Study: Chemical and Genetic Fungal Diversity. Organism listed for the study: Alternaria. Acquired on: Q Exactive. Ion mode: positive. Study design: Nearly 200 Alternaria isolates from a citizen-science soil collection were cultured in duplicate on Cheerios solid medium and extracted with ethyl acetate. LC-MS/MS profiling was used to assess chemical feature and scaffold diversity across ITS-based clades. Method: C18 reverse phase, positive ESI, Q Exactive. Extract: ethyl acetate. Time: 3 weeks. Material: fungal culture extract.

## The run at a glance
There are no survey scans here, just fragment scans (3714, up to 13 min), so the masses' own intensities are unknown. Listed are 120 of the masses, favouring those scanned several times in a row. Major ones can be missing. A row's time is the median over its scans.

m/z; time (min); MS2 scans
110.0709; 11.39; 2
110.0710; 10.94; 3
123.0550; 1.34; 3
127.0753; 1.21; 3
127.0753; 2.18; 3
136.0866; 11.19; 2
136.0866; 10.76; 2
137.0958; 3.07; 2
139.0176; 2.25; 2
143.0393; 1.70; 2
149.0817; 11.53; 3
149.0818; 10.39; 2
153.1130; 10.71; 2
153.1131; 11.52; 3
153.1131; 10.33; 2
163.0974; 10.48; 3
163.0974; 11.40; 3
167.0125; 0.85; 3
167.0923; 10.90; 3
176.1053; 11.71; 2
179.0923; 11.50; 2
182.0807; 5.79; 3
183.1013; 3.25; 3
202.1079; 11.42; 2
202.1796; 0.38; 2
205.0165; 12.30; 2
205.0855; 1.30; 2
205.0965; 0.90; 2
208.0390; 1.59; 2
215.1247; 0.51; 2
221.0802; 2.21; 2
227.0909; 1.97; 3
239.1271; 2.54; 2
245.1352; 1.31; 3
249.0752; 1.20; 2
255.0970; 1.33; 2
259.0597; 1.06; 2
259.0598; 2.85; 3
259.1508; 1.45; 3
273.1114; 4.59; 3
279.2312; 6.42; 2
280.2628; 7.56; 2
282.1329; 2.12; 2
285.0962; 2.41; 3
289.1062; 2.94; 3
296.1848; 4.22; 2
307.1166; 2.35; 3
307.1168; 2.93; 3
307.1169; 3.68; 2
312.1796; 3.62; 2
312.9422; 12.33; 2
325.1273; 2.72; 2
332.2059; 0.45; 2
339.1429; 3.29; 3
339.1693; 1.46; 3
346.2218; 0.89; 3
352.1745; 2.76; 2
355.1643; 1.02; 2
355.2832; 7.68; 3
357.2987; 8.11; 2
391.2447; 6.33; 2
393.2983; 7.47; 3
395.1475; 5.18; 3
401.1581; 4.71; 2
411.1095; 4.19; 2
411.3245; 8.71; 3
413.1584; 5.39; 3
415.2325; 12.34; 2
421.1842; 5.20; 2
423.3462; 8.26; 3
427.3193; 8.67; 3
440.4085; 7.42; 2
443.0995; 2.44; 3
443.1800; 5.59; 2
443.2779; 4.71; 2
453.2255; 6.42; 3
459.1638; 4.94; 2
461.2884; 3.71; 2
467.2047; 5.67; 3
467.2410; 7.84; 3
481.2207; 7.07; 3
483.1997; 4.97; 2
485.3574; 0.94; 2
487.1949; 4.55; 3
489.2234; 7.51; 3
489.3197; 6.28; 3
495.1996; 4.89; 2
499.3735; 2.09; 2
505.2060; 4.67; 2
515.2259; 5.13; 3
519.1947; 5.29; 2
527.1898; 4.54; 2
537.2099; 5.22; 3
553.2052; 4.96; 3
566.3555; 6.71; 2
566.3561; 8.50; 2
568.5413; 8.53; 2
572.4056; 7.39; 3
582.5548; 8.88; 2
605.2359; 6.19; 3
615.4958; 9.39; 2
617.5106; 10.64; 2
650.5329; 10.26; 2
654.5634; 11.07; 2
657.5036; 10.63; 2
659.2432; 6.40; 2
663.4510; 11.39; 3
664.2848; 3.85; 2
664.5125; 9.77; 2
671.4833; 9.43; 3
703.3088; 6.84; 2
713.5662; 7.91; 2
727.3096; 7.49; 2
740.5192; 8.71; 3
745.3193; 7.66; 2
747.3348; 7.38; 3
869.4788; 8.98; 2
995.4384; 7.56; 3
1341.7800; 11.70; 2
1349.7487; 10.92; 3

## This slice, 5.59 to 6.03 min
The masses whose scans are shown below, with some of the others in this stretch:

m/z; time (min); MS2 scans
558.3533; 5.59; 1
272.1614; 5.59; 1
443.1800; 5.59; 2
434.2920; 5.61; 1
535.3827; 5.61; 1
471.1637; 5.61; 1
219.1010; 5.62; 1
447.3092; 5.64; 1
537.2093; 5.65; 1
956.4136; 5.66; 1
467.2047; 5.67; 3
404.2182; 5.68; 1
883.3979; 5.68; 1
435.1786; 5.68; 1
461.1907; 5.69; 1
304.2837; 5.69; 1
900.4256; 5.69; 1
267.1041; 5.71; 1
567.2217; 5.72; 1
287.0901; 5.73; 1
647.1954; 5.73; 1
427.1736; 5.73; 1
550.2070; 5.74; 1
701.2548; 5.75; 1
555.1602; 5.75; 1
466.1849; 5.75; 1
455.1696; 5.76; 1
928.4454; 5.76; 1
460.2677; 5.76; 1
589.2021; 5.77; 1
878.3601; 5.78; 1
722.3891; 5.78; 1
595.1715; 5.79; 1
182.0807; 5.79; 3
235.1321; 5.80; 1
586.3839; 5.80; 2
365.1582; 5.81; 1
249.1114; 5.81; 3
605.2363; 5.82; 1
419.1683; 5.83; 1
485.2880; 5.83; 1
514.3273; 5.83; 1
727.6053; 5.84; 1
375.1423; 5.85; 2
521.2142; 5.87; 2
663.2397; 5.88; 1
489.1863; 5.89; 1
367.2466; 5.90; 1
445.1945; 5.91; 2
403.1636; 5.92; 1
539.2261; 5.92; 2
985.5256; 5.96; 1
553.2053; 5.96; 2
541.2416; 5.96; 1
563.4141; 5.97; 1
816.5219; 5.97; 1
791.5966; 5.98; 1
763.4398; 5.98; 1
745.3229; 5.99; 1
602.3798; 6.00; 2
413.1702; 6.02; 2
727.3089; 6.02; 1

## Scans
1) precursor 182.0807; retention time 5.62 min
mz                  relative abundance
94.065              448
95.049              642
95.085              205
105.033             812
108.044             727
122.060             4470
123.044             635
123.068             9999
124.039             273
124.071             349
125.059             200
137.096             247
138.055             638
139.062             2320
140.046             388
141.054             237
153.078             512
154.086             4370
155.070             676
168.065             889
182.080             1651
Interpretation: Tentatively N-(3,4-dimethoxyphenyl)formamide, COc1ccc(NC=O)cc1OC or a related isomer (C9H11NO3, [M+H]+).
Chance of each structure for C9H11NO3 [M+H]+: 24% N-(3,4-dimethoxyphenyl)formamide, COc1ccc(NC=O)cc1OC | 76% not listed

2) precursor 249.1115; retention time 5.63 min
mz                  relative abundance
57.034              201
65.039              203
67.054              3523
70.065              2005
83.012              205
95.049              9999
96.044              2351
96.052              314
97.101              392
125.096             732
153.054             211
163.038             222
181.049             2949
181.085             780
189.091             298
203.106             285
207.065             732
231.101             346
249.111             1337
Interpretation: Precursor ion composition C14H17O4+; no structure assigned.

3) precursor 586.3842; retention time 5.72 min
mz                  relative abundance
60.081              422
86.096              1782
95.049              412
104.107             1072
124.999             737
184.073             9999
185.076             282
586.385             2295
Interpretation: [M+H]+ of LPC 23:4, C31H56NO7P (rule-based lipid annotation). The chain is known only by its carbons and double bonds.

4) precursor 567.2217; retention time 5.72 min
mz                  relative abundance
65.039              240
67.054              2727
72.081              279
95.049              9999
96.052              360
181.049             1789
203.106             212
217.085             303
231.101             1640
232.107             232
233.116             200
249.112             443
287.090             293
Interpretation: Fragments: 181.049 C9H9O4+, 95.049 C6H7O+, 67.054 C5H7+. Composition C31H35O10+; not identified further.

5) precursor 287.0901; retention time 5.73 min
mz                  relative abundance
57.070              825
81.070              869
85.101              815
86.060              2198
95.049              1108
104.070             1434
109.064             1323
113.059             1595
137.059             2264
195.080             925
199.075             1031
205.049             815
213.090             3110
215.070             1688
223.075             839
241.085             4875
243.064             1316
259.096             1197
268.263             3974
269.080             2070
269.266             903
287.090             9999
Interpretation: Peaks explained: 269.080 C16H13O4+, 241.085 C15H13O3+, 213.090 C14H13O2+, 137.059 C8H9O2+. Composition C16H15O5+; not identified further.

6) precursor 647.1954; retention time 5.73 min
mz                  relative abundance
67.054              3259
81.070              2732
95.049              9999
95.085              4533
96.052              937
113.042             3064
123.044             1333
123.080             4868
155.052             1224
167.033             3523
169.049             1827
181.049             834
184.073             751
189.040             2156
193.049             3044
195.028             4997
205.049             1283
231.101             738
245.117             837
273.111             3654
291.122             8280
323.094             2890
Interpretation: Fragments with one fitting formula: 123.080 C8H11O+, 95.085 C7H11+, 95.049 C6H7O+, 81.070 C6H9+, 67.054 C5H7+.

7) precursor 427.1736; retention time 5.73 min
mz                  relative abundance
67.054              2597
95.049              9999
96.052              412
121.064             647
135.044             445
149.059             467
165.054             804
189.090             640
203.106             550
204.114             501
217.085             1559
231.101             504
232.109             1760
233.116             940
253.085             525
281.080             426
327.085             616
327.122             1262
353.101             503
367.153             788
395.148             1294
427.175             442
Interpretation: Fragments: 95.049 C6H7O+, 67.054 C5H7+. Composition C24H27O7+; not identified further.

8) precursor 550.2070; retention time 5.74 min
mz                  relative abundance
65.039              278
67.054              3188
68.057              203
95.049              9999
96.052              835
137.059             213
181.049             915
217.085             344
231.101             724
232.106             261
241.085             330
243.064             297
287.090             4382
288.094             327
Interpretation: Tentative composition C31H28N5O5+.

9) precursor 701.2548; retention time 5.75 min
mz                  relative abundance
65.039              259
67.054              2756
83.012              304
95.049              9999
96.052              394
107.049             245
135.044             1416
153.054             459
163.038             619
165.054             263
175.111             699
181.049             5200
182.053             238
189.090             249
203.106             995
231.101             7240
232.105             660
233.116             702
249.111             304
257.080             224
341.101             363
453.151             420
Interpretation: Candidate ion formulas, none certain: C37H42NaO12+, score 0.13. Fragments with one fitting formula: 95.049 C6H7O+, 67.054 C5H7+.

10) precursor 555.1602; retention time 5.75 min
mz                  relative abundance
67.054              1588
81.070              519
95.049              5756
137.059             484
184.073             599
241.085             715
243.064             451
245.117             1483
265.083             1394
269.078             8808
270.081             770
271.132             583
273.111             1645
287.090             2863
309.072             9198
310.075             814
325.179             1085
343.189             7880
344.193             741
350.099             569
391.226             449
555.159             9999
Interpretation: Assigned ions: 309.072 C16H14NaO5+, 287.090 C16H15O5+, 269.078 C14H14NaO4+, 95.049 C6H7O+. Ion C30H28NaO9+, likely [M+Na]+ of C30H28O9; structure open.

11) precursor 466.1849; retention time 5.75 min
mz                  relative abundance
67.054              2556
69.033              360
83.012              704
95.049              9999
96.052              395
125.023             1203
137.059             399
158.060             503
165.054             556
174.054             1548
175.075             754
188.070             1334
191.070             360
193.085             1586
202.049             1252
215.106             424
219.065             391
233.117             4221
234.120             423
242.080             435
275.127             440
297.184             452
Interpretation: Fragment formulas: 233.117 C14H17O3+, 193.085 C11H13O3+, 95.049 C6H7O+, 67.054 C5H7+. Tentative composition C26H28NO7+.

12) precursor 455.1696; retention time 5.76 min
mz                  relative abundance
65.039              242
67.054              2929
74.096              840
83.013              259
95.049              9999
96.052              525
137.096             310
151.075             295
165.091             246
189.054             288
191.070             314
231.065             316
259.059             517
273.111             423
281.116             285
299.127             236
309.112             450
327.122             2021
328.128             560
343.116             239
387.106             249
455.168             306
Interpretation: Fragments with one fitting formula: 95.049 C6H7O+, 74.096 C4H12N+, 67.054 C5H7+.

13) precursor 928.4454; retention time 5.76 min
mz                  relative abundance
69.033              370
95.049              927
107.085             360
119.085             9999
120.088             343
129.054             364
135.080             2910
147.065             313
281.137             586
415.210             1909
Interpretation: Fragments with one fitting formula: 135.080 C9H11O+, 119.085 C9H11+, 95.049 C6H7O+.

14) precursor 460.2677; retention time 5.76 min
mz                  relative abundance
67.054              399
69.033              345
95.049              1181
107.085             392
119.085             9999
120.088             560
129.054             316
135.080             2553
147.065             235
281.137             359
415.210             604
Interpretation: Tentative composition C26H38NO6+. This scan alone may not settle the call.

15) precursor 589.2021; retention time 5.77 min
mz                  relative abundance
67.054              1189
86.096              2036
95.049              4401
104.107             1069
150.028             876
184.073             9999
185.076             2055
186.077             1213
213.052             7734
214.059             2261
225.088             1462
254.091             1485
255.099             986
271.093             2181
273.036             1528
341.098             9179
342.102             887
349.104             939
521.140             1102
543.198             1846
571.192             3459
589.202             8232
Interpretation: Mass differences fit H2O to 571.192, CH2O2 to 543.198, C5H8 to 521.140. Fragments with one fitting formula: 104.107 C5H14NO+, 95.049 C6H7O+, 86.096 C5H12N+, 67.054 C5H7+.

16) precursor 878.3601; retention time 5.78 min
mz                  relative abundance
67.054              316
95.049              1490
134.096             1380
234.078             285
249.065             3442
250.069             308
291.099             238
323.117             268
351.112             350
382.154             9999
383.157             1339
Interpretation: Tentative composition C37H61NNaO21+. Another ion of the same compound would help confirm this.

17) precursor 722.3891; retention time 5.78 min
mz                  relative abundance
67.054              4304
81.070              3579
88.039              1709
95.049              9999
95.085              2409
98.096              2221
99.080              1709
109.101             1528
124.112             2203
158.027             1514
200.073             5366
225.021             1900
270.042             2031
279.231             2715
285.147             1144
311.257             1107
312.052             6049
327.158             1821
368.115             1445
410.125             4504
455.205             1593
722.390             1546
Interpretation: Fragments with one fitting formula: 98.096 C6H12N+, 95.085 C7H11+, 95.049 C6H7O+, 81.070 C6H9+, 67.054 C5H7+.

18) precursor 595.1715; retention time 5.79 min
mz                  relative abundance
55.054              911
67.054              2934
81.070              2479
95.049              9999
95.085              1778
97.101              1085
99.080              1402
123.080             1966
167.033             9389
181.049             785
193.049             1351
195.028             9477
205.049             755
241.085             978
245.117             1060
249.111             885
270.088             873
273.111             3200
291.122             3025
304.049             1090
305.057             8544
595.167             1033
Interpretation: Candidate ion formulas, none certain: C21H31N4O16+, score 0.28; C31H32O10P+, score 0.10. Fragments with one fitting formula: 123.080 C8H11O+, 95.085 C7H11+, 95.049 C6H7O+, 81.070 C6H9+, 67.054 C5H7+.

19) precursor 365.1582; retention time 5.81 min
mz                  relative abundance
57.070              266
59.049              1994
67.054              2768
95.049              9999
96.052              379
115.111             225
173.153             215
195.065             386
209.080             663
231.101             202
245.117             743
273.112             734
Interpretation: Tentative composition C19H25O7+.

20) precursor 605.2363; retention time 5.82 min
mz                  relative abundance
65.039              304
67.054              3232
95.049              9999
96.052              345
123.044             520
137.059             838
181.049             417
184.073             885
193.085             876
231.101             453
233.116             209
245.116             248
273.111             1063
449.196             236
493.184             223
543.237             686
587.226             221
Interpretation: Fragments: 95.049 C6H7O+, 67.054 C5H7+. Tentative composition C34H37O10+.

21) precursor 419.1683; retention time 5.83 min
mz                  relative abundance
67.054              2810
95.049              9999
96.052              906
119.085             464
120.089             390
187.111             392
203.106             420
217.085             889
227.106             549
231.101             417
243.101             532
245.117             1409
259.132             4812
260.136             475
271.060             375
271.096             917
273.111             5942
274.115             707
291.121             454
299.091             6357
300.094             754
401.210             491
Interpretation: Ion C22H27O8+, likely [M+H]+ of C22H26O8; structure open.

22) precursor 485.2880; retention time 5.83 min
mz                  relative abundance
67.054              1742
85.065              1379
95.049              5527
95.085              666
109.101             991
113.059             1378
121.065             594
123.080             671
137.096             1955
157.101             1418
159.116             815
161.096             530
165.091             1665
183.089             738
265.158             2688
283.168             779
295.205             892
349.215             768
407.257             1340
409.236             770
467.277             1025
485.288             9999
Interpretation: Composition C29H41O6+; not identified further.

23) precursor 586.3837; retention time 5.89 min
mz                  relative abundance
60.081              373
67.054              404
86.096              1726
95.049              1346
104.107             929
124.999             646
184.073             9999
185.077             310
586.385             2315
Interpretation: Level 3: LPC 23:4 | C31H56NO7P | [M+H]+.

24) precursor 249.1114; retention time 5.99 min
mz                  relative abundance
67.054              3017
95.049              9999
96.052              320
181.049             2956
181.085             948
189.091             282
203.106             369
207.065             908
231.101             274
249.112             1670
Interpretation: Composition C14H17O4+; not identified further.

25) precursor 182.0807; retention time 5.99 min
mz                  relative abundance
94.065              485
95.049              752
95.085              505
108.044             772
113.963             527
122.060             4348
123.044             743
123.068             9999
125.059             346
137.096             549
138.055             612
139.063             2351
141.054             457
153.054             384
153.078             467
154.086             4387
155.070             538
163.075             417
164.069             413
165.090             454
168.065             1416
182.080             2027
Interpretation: Composition C9H12NO3+; not identified further. Likely class: Benzene and substituted derivatives.

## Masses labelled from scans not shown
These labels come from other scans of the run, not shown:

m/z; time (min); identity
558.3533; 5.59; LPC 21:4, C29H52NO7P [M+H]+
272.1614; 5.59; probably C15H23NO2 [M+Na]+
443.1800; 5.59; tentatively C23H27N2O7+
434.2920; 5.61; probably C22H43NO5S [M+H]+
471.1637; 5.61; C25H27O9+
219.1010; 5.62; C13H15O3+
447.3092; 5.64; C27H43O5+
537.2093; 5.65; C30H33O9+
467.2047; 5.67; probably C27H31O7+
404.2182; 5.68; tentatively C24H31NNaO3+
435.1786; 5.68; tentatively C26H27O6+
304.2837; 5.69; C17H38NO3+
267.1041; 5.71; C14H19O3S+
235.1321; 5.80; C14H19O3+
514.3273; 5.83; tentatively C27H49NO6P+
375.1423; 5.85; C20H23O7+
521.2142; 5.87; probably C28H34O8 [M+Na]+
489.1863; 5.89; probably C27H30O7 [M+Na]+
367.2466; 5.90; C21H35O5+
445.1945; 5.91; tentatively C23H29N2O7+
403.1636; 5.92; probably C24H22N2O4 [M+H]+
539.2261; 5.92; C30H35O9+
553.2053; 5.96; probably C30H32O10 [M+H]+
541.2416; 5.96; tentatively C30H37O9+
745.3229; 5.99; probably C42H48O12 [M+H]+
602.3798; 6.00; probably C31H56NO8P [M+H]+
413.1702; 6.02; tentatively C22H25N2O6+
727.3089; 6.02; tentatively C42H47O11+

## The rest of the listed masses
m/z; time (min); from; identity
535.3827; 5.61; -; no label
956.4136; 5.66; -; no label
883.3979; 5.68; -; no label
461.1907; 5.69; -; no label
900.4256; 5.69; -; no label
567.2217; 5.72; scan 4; C31H35O10+
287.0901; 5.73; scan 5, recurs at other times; C16H15O5+ (perhaps background, or a peak's tail)
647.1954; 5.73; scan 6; no label
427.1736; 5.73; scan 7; C24H27O7+
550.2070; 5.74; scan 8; tentatively C31H28N5O5+
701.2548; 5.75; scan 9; no label
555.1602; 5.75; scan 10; probably C30H28O9 [M+Na]+
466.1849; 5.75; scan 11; tentatively C26H28NO7+
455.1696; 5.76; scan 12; no label
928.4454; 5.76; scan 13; no label
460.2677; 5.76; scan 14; tentatively C26H38NO6+
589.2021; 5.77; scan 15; no label
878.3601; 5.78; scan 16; tentatively C37H61NNaO21+
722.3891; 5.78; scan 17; no label
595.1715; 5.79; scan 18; no label
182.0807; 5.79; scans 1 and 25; tentatively N-(3,4-dimethoxyphenyl)formamide or an isomer, C9H11NO3 [M+H]+
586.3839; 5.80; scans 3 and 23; LPC 23:4, C31H56NO7P [M+H]+
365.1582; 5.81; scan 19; tentatively C19H25O7+
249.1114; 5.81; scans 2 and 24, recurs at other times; C14H17O4+ (perhaps background, or a peak's tail)
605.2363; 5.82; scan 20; tentatively C34H37O10+
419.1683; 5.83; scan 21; probably C22H26O8 [M+H]+
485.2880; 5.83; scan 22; C29H41O6+
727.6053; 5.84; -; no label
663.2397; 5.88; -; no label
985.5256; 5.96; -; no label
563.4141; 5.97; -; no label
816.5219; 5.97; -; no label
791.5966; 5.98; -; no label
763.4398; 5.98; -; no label